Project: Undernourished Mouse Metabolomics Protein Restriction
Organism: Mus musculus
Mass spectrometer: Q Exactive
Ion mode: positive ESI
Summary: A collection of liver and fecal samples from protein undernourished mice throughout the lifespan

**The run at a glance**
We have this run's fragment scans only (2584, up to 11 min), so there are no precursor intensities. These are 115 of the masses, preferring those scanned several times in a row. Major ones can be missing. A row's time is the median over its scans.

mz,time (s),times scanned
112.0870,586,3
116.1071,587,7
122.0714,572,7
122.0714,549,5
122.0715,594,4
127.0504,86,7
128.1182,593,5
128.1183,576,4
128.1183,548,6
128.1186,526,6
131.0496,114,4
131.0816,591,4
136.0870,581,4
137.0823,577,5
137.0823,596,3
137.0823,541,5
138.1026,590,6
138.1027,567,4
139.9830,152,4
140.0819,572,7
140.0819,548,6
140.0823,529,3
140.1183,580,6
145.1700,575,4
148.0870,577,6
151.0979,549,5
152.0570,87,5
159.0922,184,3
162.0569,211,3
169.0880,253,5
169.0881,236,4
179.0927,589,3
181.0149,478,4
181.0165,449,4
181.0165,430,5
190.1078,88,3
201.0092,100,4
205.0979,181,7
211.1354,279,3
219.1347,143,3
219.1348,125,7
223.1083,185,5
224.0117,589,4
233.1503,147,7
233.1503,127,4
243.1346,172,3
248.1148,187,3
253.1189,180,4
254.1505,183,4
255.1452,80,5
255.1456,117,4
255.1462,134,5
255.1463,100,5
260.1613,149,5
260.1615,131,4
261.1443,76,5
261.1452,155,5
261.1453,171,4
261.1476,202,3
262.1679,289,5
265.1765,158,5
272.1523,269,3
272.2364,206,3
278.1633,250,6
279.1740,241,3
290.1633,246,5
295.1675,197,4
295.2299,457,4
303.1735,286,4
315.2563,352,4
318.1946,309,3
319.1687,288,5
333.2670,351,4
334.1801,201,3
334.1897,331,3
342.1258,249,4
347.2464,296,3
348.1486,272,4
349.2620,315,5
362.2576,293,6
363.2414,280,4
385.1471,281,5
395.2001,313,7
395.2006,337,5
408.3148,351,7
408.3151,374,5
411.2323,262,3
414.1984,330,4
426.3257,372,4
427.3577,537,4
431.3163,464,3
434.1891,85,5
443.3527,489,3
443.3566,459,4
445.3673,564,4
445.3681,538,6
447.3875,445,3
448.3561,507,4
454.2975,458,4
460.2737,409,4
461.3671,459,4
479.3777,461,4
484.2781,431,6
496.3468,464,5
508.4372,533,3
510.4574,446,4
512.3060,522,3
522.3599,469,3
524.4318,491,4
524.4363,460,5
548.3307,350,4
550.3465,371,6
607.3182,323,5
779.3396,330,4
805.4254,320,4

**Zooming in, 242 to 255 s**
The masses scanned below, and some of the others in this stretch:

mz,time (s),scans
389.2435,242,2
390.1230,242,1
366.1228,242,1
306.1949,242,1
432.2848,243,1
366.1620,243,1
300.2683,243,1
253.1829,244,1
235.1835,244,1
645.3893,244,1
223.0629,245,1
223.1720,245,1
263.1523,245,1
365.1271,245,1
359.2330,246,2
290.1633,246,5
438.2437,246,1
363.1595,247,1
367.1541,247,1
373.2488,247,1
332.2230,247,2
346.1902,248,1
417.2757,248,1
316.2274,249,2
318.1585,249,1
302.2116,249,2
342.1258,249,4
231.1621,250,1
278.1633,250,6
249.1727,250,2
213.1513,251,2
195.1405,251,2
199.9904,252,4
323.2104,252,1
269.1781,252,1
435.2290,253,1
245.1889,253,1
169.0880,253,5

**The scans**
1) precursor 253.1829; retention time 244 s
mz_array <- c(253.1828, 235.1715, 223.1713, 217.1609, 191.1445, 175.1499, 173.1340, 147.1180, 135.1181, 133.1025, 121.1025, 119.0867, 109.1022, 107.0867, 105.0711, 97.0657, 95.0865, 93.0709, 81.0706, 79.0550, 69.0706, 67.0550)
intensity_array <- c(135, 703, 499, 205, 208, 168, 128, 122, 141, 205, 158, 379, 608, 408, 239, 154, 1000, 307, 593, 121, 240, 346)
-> Ion C15H25O3+, likely [M+H]+ of C15H24O3; structure open.
Peak assignments:
253.1828: C15H25O3+ (precursor)
235.1715: C15H23O2+ loss of H2O
223.1713: C14H23O2+ loss of CH2O
217.1609: C15H21O+ loss of 2 H2O
191.1445: C13H19O+ loss of C2H6O2
175.1499: C13H19+ loss of C2H6O3
173.1340: C13H17+
147.1180: C11H15+ loss of C4H10O3
135.1181: C10H15+ loss of C5H10O3
133.1025: C10H13+ loss of C5H12O3
121.1025: C9H13+ loss of C6H12O3
119.0867: C9H11+ loss of C6H14O3
109.1022: C8H13+ loss of C7H12O3
107.0867: C8H11+ loss of C7H14O3
105.0711: C8H9+ loss of C7H16O3
97.0657: C6H9O+ loss of C9H16O2
95.0865: C7H11+ loss of C8H14O3
93.0709: C7H9+ loss of C8H16O3
81.0706: C6H9+ loss of C9H16O3
79.0550: C6H7+ loss of C9H18O3
69.0706: C5H9+ loss of C10H16O3
67.0550: C5H7+ loss of C10H18O3

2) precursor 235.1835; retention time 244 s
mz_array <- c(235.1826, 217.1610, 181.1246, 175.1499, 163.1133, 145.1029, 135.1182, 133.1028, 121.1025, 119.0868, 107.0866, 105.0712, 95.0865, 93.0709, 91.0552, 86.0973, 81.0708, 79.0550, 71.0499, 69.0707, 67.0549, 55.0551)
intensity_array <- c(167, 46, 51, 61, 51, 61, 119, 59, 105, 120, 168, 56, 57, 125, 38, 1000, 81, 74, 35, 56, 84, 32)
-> Ion C14H23N2O+, likely [M+H]+ of C14H22N2O; structure open. A better scan would help confirm this.
Peak assignments:
235.1826: C14H23N2O+ (precursor)
175.1499: C13H19+ loss of CH4N2O
163.1133: C11H15O+ loss of C3H8N2
145.1029: C11H13+ loss of C3H10N2O
135.1182: C10H15+ loss of C4H8N2O
133.1028: C10H13+ loss of C4H10N2O
121.1025: C9H13+ loss of C5H10N2O
119.0868: C9H11+ loss of C5H12N2O
107.0866: C8H11+ loss of C6H12N2O
105.0712: C8H9+ loss of C6H14N2O
95.0865: C7H11+ loss of C7H12N2O
93.0709: C7H9+ loss of C7H14N2O
86.0973: C5H12N+ loss of C9H11NO
81.0708: C6H9+ loss of C8H14N2O
79.0550: C6H7+ loss of C8H16N2O
69.0707: C5H9+ loss of C9H14N2O
67.0549: C5H7+ loss of C9H16N2O

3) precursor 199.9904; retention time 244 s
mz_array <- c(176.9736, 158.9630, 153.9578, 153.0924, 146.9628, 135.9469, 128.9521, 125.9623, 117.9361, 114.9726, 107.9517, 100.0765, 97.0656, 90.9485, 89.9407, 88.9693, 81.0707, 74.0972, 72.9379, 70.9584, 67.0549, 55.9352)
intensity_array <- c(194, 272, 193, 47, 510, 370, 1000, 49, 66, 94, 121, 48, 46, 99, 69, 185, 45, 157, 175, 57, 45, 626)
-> Reads as inorganic or metal-containing ion.

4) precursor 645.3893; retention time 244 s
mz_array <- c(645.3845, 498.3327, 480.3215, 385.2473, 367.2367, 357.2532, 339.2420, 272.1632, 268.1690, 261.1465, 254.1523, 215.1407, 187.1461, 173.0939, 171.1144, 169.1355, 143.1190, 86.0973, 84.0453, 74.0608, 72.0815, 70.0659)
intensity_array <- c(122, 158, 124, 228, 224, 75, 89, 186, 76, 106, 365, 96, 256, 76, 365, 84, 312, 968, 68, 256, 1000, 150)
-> Ion C29H53N6O10+, likely [M+H]+ of C29H52N6O10; structure open.
Peak assignments:
645.3845: C29H53N6O10+ (precursor)
215.1407: C10H19N2O3+
187.1461: C9H19N2O2+
173.0939: C7H13N2O3+
171.1144: C8H15N2O2+
169.1355: C9H17N2O+
143.1190: C7H15N2O+
86.0973: C5H12N+
84.0453: C4H6NO+
74.0608: C3H8NO+
72.0815: C4H10N+
70.0659: C4H8N+

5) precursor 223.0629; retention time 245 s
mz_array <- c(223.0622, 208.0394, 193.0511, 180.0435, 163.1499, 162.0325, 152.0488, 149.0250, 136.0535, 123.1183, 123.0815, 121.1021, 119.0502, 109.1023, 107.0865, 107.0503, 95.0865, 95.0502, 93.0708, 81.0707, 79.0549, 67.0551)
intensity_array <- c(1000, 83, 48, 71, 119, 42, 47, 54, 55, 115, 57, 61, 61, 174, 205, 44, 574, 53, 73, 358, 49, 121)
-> Ion formula C11H11O5+; adduct and structure open.

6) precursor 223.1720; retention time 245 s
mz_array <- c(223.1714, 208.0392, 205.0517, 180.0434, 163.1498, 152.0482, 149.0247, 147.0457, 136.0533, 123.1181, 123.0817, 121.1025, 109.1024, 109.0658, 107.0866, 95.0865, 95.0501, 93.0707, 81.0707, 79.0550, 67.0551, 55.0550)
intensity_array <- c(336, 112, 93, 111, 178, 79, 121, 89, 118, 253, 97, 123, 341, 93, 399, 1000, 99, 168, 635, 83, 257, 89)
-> Ion C14H23O2+, likely [M+H]+ of C14H22O2; structure open.
Peak assignments:
223.1714: C14H23O2+ (precursor)
163.1498: C12H19+ loss of C2H4O2
123.1181: C9H15+ loss of C5H8O2
123.0817: C8H11O+ loss of C6H12O
121.1025: C9H13+ loss of C5H10O2
109.1024: C8H13+ loss of C6H10O2
109.0658: C7H9O+ loss of C7H14O
107.0866: C8H11+ loss of C6H12O2
95.0865: C7H11+ loss of C7H12O2
95.0501: C6H7O+ loss of C8H16O
93.0707: C7H9+ loss of C7H14O2
81.0707: C6H9+ loss of C8H14O2
79.0550: C6H7+ loss of C8H16O2
67.0551: C5H7+ loss of C9H16O2
55.0550: C4H7+ loss of C10H16O2

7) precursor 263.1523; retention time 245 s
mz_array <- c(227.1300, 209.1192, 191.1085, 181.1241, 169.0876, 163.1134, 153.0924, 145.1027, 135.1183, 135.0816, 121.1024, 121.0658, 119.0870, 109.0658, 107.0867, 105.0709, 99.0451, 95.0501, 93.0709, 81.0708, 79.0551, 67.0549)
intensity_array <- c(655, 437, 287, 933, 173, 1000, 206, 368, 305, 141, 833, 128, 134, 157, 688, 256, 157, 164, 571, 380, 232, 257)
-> Ion C12H23O6+, likely [M+H]+ of C12H22O6; structure open. A better scan would help confirm this.
Peak assignments:
227.1300: C12H19O4+ loss of 2 H2O
209.1192: C12H17O3+ loss of 3 H2O
191.1085: C12H15O2+
181.1241: C11H17O2+
169.0876: C9H13O3+
163.1134: C11H15O+
153.0924: C9H13O2+
145.1027: C11H13+
135.1183: C10H15+
135.0816: C9H11O+
121.1024: C9H13+
121.0658: C8H9O+
119.0870: C9H11+
109.0658: C7H9O+
107.0867: C8H11+
105.0709: C8H9+
99.0451: C5H7O2+ loss of C7H16O4
95.0501: C6H7O+
93.0709: C7H9+
81.0708: C6H9+ loss of C6H14O6
79.0551: C6H7+
67.0549: C5H7+ loss of C7H16O6

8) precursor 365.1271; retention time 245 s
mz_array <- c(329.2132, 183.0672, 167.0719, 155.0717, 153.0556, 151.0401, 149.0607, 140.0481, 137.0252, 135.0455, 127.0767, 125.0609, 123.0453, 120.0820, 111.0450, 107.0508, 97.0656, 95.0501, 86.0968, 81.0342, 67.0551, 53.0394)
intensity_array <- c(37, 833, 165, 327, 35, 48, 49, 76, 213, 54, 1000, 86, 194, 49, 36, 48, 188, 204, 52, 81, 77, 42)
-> Tentative composition C18H21O8+. This ion alone may not settle the call.
Peak assignments:
183.0672: C9H11O4+ loss of C9H10O4
167.0719: C9H11O3+ loss of C9H10O5
155.0717: C8H11O3+
151.0401: C8H7O3+
149.0607: C9H9O2+
137.0252: C7H5O3+
135.0455: C8H7O2+
127.0767: C7H11O2+
125.0609: C7H9O2+
123.0453: C7H7O2+
107.0508: C7H7O+
97.0656: C6H9O+
95.0501: C6H7O+
81.0342: C5H5O+
67.0551: C5H7+
53.0394: C4H5+

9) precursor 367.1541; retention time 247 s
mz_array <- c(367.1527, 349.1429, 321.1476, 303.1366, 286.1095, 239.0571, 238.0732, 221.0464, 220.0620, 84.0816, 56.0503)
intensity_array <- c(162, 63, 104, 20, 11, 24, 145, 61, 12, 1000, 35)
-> Tentative composition C17H24ClN4O3+.
Peak assignments:
367.1527: C17H24ClN4O3+ (precursor)
349.1429: C17H22ClN4O2+ loss of H2O
321.1476: C16H22ClN4O+ loss of CH2O2
238.0732: C11H13ClN3O+ loss of C6H11NO2
84.0816: C5H10N+

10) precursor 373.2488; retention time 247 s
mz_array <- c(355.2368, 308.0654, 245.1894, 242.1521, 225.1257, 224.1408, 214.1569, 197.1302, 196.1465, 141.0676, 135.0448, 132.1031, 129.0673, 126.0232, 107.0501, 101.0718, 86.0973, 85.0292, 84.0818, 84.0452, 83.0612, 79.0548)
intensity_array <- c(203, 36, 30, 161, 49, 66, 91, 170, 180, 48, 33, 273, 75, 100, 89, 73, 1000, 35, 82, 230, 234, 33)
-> Ion C17H33N4O5+, likely [M+H]+ of C17H32N4O5; structure open.
Possible structures for C17H32N4O5 [M+H]+ (probability):
Gln-Ile-Leu, CCC(C)C(NC(=O)C(N)CCC(N)=O)C(=O)NC(CC(C)C)C(=O)O 0.08
Gln-Leu-Ile, CCC(C)C(NC(=O)C(CC(C)C)NC(=O)C(N)CCC(N)=O)C(=O)O 0.05
Gln-Leu-Leu, CC(C)CC(NC(=O)C(CC(C)C)NC(=O)C(N)CCC(N)=O)C(=O)O 0.05
something else 0.82
Peak assignments:
355.2368: C17H31N4O4+ loss of H2O
224.1408: C11H18N3O2+ loss of C6H15NO3
197.1302: C10H17N2O2+ loss of C7H16N2O3
141.0676: C6H9N2O2+
132.1031: C6H14NO2+
129.0673: C5H9N2O2+
107.0501: C7H7O+
101.0718: C4H9N2O+
86.0973: C5H12N+
84.0818: C5H10N+
84.0452: C4H6NO+
83.0612: C4H7N2+

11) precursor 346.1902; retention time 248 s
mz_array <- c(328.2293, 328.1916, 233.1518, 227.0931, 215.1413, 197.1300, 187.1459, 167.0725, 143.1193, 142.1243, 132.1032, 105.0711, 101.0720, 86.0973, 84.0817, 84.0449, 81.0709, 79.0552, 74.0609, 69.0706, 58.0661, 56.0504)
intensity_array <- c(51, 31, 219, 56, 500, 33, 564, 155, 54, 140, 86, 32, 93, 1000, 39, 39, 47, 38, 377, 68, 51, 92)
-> Fragments with one fitting formula: 101.0720 C4H9N2O+, 86.0973 C5H12N+, 74.0609 C3H8NO+, 69.0706 C5H9+, 58.0661 C3H8N+, 56.0504 C3H6N+. No formula scored well. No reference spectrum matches.

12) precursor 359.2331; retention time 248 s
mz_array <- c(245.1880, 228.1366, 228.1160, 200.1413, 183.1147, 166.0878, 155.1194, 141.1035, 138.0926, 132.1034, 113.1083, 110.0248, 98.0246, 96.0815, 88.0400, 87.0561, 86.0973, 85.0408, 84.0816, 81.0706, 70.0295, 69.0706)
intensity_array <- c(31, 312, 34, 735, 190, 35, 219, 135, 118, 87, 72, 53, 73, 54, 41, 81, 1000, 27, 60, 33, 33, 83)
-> Ion C16H31N4O5+, likely [M+H]+ of C16H30N4O5; structure open. A better scan would help confirm this.
Possible structures for C16H30N4O5 [M+H]+ (probability):
Leu-Asn-Ile, CCC(C)C(NC(=O)C(CC(N)=O)NC(=O)C(N)CC(C)C)C(=O)O 0.13
Ile-Asn-Ile, CCC(C)C(N)C(=O)NC(CC(N)=O)C(=O)NC(C(=O)O)C(C)CC 0.08
Ile-Asn-Leu, CCC(C)C(N)C(=O)NC(CC(N)=O)C(=O)NC(CC(C)C)C(=O)O 0.05
Leu-Asn-Leu, CC(C)CC(N)C(=O)NC(CC(N)=O)C(=O)NC(CC(C)C)C(=O)O 0.04
something else 0.70
Peak assignments:
183.1147: C9H15N2O2+ loss of C7H16N2O3
155.1194: C8H15N2O+
141.1035: C7H13N2O+
138.0926: C8H12NO+
132.1034: C6H14NO2+
113.1083: C6H13N2+
110.0248: C5H4NO2+
98.0246: C4H4NO2+
96.0815: C6H10N+
88.0400: C3H6NO2+
87.0561: C3H7N2O+
86.0973: C5H12N+
84.0816: C5H10N+
69.0706: C5H9+

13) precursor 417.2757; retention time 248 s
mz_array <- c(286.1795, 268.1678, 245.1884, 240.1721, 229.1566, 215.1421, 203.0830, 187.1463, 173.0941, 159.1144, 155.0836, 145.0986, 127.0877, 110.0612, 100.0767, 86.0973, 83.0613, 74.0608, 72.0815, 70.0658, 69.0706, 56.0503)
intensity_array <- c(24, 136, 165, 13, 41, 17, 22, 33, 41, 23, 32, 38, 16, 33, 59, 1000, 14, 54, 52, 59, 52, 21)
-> Fragments with one fitting formula: 86.0973 C5H12N+, 74.0608 C3H8NO+, 72.0815 C4H10N+, 70.0658 C4H8N+, 69.0706 C5H9+. Formula candidates: C24H37N2O4+ 0.26. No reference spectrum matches.

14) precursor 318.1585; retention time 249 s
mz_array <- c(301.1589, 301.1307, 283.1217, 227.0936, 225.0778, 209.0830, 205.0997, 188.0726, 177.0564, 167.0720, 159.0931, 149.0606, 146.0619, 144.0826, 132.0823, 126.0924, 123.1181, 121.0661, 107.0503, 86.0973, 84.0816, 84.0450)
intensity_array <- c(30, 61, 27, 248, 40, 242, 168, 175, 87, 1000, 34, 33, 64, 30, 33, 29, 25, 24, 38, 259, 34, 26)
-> Losses from the precursor: C3H9NO2 to 227.0936. Fragments with one fitting formula: 86.0973 C5H12N+. No formula scored well. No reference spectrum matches.

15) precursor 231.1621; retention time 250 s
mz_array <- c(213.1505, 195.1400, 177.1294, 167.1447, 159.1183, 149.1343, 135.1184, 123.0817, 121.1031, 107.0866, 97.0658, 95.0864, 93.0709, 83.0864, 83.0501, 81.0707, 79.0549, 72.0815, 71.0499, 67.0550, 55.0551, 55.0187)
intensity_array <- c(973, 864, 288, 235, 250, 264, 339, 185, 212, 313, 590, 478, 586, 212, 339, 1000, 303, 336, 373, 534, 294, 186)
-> Ion C12H23O4+, likely [M+H]+ of C12H22O4; structure open.
Possible structures for C12H22O4 [M+H]+ (probability):
Dodecanedioic acid, O=C(O)CCCCCCCCCCC(=O)O 0.26
something else 0.74
Peak assignments:
213.1505: C12H21O3+ loss of H2O
195.1400: C12H19O2+ loss of 2 H2O
177.1294: C12H17O+ loss of 3 H2O
167.1447: C11H19O+ loss of CH2O2 + H2O
159.1183: C12H15+
149.1343: C11H17+
135.1184: C10H15+
123.0817: C8H11O+
121.1031: C9H13+
107.0866: C8H11+
97.0658: C6H9O+ loss of C6H14O3
95.0864: C7H11+ loss of C5H12O4
93.0709: C7H9+
83.0864: C6H11+ loss of C6H12O4
83.0501: C5H7O+ loss of C7H16O3
81.0707: C6H9+ loss of C6H14O4
79.0549: C6H7+
71.0499: C4H7O+ loss of C8H16O3
67.0550: C5H7+ loss of C7H16O4
55.0551: C4H7+ loss of C8H16O4
55.0187: C3H3O+ loss of C9H20O3

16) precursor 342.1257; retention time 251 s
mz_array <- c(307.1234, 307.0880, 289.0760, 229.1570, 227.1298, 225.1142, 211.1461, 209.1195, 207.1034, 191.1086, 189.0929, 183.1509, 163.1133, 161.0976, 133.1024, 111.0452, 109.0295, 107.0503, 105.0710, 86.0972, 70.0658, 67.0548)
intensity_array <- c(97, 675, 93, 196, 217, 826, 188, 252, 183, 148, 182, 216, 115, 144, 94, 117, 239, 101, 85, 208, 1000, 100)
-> Tentative composition C12H24NO8S+.
Peak assignments:
307.0880: C12H19O7S+ loss of H2O + NH3
289.0760: C12H17O6S+ loss of 2 H2O + NH3
225.1142: C9H21O4S+ loss of C3H3NO4
209.1195: C9H21O3S+ loss of C3H3NO5
207.1034: C9H19O3S+ loss of C3H5NO5
191.1086: C9H19O2S+ loss of C3H5NO6
189.0929: C9H17O2S+ loss of C3H7NO6
163.1133: C11H15O+
161.0976: C11H13O+
133.1024: C10H13+
111.0452: C6H7O2+
109.0295: C6H5O2+
107.0503: C7H7O+
105.0710: C8H9+
67.0548: C5H7+

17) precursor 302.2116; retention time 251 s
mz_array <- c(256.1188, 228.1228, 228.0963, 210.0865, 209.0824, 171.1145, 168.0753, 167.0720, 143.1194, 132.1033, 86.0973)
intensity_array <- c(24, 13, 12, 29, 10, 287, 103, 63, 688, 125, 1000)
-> Tentative composition C14H28N3O4+. A better scan would help confirm this.
Possible structures for C14H27N3O4 [M+H]+ (probability):
CC(C)CC(N)C(=O)NCC(=O)NC(CC(C)C)C(=O)O 0.04
Gly-Leu-Leu, CC(C)CC(NC(=O)C(CC(C)C)NC(=O)CN)C(=O)O 0.03
Gly-Leu-Ile, CCC(C)C(NC(=O)C(CC(C)C)NC(=O)CN)C(=O)O 0.03
something else 0.90
Peak assignments:
171.1145: C8H15N2O2+ loss of C6H13NO2
143.1194: C7H15N2O+ loss of C7H13NO3
132.1033: C6H14NO2+ loss of C8H14N2O2
86.0973: C5H12N+

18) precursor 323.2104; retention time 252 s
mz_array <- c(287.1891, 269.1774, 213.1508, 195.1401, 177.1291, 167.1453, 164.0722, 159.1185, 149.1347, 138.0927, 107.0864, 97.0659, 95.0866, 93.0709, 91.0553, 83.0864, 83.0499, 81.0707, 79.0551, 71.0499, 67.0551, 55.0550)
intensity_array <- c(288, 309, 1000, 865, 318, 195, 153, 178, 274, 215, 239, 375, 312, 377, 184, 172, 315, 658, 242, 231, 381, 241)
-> Tentatively the lipid MG 12:0;O3 (C15H30O7, [M+H]+).
Peak assignments:
287.1891: C15H27O5+ loss of 2 H2O
269.1774: C15H25O4+ loss of 3 H2O
213.1508: C12H21O3+
195.1401: C12H19O2+
177.1291: C12H17O+
167.1453: C11H19O+
159.1185: C12H15+
107.0864: C8H11+
97.0659: C6H9O+
95.0866: C7H11+
93.0709: C7H9+
91.0553: C7H7+
83.0864: C6H11+
83.0499: C5H7O+
81.0707: C6H9+
79.0551: C6H7+
71.0499: C4H7O+
67.0551: C5H7+
55.0550: C4H7+

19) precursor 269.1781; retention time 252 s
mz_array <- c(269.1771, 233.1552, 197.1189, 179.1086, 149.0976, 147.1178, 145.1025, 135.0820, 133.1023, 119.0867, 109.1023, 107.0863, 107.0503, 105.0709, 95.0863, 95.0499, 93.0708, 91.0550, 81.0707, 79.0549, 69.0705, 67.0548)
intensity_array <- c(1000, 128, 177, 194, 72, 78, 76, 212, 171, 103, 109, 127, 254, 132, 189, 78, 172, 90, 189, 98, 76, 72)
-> Ion formula C15H25O4+; adduct and structure open. A better scan would help confirm this.
Peak assignments:
269.1771: C15H25O4+ (precursor)
233.1552: C15H21O2+ loss of 2 H2O
197.1189: C11H17O3+ loss of C4H8O
179.1086: C11H15O2+ loss of C4H10O2
149.0976: C10H13O+ loss of C5H12O3
147.1178: C11H15+ loss of C4H10O4
145.1025: C11H13+
135.0820: C9H11O+ loss of C6H14O3
133.1023: C10H13+ loss of C5H12O4
119.0867: C9H11+ loss of C6H14O4
109.1023: C8H13+ loss of C7H12O4
107.0863: C8H11+ loss of C7H14O4
107.0503: C7H7O+ loss of C8H18O3
105.0709: C8H9+ loss of C7H16O4
95.0863: C7H11+ loss of C8H14O4
95.0499: C6H7O+ loss of C9H18O3
93.0708: C7H9+ loss of C8H16O4
91.0550: C7H7+ loss of C8H18O4
81.0707: C6H9+ loss of C9H16O4
79.0549: C6H7+ loss of C9H18O4
69.0705: C5H9+
67.0548: C5H7+

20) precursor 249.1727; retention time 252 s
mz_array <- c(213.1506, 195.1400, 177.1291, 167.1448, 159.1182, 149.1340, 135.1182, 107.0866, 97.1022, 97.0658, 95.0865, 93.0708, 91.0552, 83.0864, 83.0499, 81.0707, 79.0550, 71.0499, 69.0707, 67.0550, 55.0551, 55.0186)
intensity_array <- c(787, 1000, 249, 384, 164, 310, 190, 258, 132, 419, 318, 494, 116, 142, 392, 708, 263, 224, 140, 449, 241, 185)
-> Ion C12H25O5+, likely [M+H]+ of C12H24O5; structure open. A better scan would help confirm this.
Possible structures for C12H24O5 [M+H]+ (probability):
O=C(O)CCCCCCCCC(O)C(O)CO (in silico) 0.08
O=C(O)CCCCCCCC(O)C(O)CCO (in silico) 0.03
something else 0.89
Peak assignments:
213.1506: C12H21O3+ loss of 2 H2O
195.1400: C12H19O2+ loss of 3 H2O
177.1291: C12H17O+
167.1448: C11H19O+
159.1182: C12H15+
149.1340: C11H17+
135.1182: C10H15+
107.0866: C8H11+
97.1022: C7H13+ loss of C5H12O5
97.0658: C6H9O+
95.0865: C7H11+
93.0708: C7H9+
91.0552: C7H7+
83.0864: C6H11+ loss of C6H14O5
83.0499: C5H7O+
81.0707: C6H9+
79.0550: C6H7+
71.0499: C4H7O+ loss of C8H18O4
69.0707: C5H9+ loss of C7H16O5
67.0550: C5H7+
55.0551: C4H7+ loss of C8H18O5
55.0186: C3H3O+

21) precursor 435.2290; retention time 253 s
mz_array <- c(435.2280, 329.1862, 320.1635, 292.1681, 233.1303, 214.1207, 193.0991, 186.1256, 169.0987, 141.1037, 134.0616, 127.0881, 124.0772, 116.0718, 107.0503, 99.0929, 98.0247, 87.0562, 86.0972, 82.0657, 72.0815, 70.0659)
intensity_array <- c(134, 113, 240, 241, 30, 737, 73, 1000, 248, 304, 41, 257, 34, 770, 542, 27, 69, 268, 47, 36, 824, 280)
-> Ion C21H31N4O6+, likely [M+H]+ of C21H30N4O6; structure open. Likely class: Carboxylic acids and derivatives. A better scan would help confirm this.
Peak assignments:
435.2280: C21H31N4O6+ (precursor)
193.0991: C10H13N2O2+
169.0987: C8H13N2O2+
141.1037: C7H13N2O+
134.0616: C8H8NO+
127.0881: C6H11N2O+
116.0718: C5H10NO2+
107.0503: C7H7O+
98.0247: C4H4NO2+
87.0562: C3H7N2O+
86.0972: C5H12N+
72.0815: C4H10N+
70.0659: C4H8N+

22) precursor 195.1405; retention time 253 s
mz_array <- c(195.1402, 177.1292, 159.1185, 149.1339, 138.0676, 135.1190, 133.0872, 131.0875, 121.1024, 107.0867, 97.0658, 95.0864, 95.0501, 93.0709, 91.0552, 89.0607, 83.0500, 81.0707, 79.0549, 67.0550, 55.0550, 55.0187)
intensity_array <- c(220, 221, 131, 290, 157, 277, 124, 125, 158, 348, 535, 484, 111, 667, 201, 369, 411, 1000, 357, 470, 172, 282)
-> Comes out with scan 15, and together they fit one molecule, C12H22O4, as [M+H]+ there and [M+H-2H2O]+ here. So this ion is probably C12H19O2+.
Peak assignments:
195.1402: C12H19O2+ (precursor)
177.1292: C12H17O+ loss of H2O
159.1185: C12H15+ loss of 2 H2O
149.1339: C11H17+ loss of CH2O2
131.0875: C10H11+
121.1024: C9H13+ loss of C3H6O2
107.0867: C8H11+ loss of C4H8O2
97.0658: C6H9O+ loss of C6H10O
95.0864: C7H11+ loss of C5H8O2
95.0501: C6H7O+ loss of C6H12O
93.0709: C7H9+ loss of C5H10O2
91.0552: C7H7+ loss of C5H12O2
83.0500: C5H7O+ loss of C7H12O
81.0707: C6H9+ loss of C6H10O2
79.0549: C6H7+ loss of C6H12O2
67.0550: C5H7+ loss of C7H12O2
55.0550: C4H7+ loss of C8H12O2
55.0187: C3H3O+ loss of C9H16O

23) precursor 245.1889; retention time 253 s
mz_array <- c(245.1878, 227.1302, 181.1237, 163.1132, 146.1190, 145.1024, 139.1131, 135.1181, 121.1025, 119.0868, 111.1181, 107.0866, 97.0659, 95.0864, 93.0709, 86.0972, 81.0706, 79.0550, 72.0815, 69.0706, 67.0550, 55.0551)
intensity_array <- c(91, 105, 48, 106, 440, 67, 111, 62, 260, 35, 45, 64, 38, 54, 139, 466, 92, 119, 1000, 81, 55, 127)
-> Ion C12H25N2O3+, likely [M+H]+ of C12H24N2O3; structure open. A better scan would help confirm this.
Peak assignments:
245.1878: C12H25N2O3+ (precursor)
181.1237: C11H17O2+
163.1132: C11H15O+
146.1190: C7H16NO2+ loss of C5H9NO
145.1024: C11H13+
139.1131: C9H15O+ loss of C3H10N2O2
135.1181: C10H15+
121.1025: C9H13+
111.1181: C8H15+ loss of C4H10N2O3
107.0866: C8H11+
95.0864: C7H11+ loss of C5H14N2O3
93.0709: C7H9+
86.0972: C5H12N+ loss of C7H13NO3
81.0706: C6H9+ loss of C6H16N2O3
79.0550: C6H7+
72.0815: C4H10N+ loss of C8H15NO3
69.0706: C5H9+ loss of C7H16N2O3
67.0550: C5H7+ loss of C7H18N2O3
55.0551: C4H7+ loss of C8H18N2O3

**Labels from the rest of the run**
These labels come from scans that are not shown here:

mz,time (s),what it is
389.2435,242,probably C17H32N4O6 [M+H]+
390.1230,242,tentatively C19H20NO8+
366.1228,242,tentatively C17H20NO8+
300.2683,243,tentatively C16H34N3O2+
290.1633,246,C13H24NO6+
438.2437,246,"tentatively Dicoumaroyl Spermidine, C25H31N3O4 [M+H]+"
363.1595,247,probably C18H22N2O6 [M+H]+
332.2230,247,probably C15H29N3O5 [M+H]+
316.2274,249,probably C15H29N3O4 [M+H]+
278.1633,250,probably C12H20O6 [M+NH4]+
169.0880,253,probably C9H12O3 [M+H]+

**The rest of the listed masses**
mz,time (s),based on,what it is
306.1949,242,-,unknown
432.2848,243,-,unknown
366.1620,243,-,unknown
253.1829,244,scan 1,probably C15H24O3 [M+H]+
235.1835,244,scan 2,probably C14H22N2O [M+H]+
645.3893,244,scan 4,probably C29H52N6O10 [M+H]+
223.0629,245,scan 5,probably C11H11O5+
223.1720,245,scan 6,probably C14H22O2 [M+H]+
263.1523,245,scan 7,probably C12H22O6 [M+H]+
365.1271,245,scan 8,tentatively C18H21O8+
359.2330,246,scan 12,probably C16H30N4O5 [M+H]+
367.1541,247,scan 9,tentatively C17H24ClN4O3+
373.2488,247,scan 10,probably C17H32N4O5 [M+H]+
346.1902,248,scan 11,unknown
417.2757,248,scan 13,unknown
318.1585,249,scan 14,unknown
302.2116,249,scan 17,tentatively C14H28N3O4+
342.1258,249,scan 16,tentatively C12H24NO8S+
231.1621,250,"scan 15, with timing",probably [M+H-H2O]+ of the molecule that gives 249.1727 (C12H24O5)
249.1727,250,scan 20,probably C12H24O5 [M+H]+
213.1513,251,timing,probably [M+H-2H2O]+ of the molecule that gives 249.1727 (C12H24O5)
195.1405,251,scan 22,C12H19O2+
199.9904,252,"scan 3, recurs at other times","probably an inorganic or metal-containing ion (perhaps background, or a peak's tail)"
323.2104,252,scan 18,"tentatively MG 12:0;O3, C15H30O7 [M+H]+"
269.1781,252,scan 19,probably C15H25O4+
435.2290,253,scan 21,probably C21H30N4O6 [M+H]+
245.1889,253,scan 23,probably C12H24N2O3 [M+H]+

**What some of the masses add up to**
- At 250 s, 3 masses probably come from one molecule, C12H24O5: 249.1727 [M+H]+, 231.1621 [M+H-H2O]+ and 213.1513 [M+H-2H2O]+.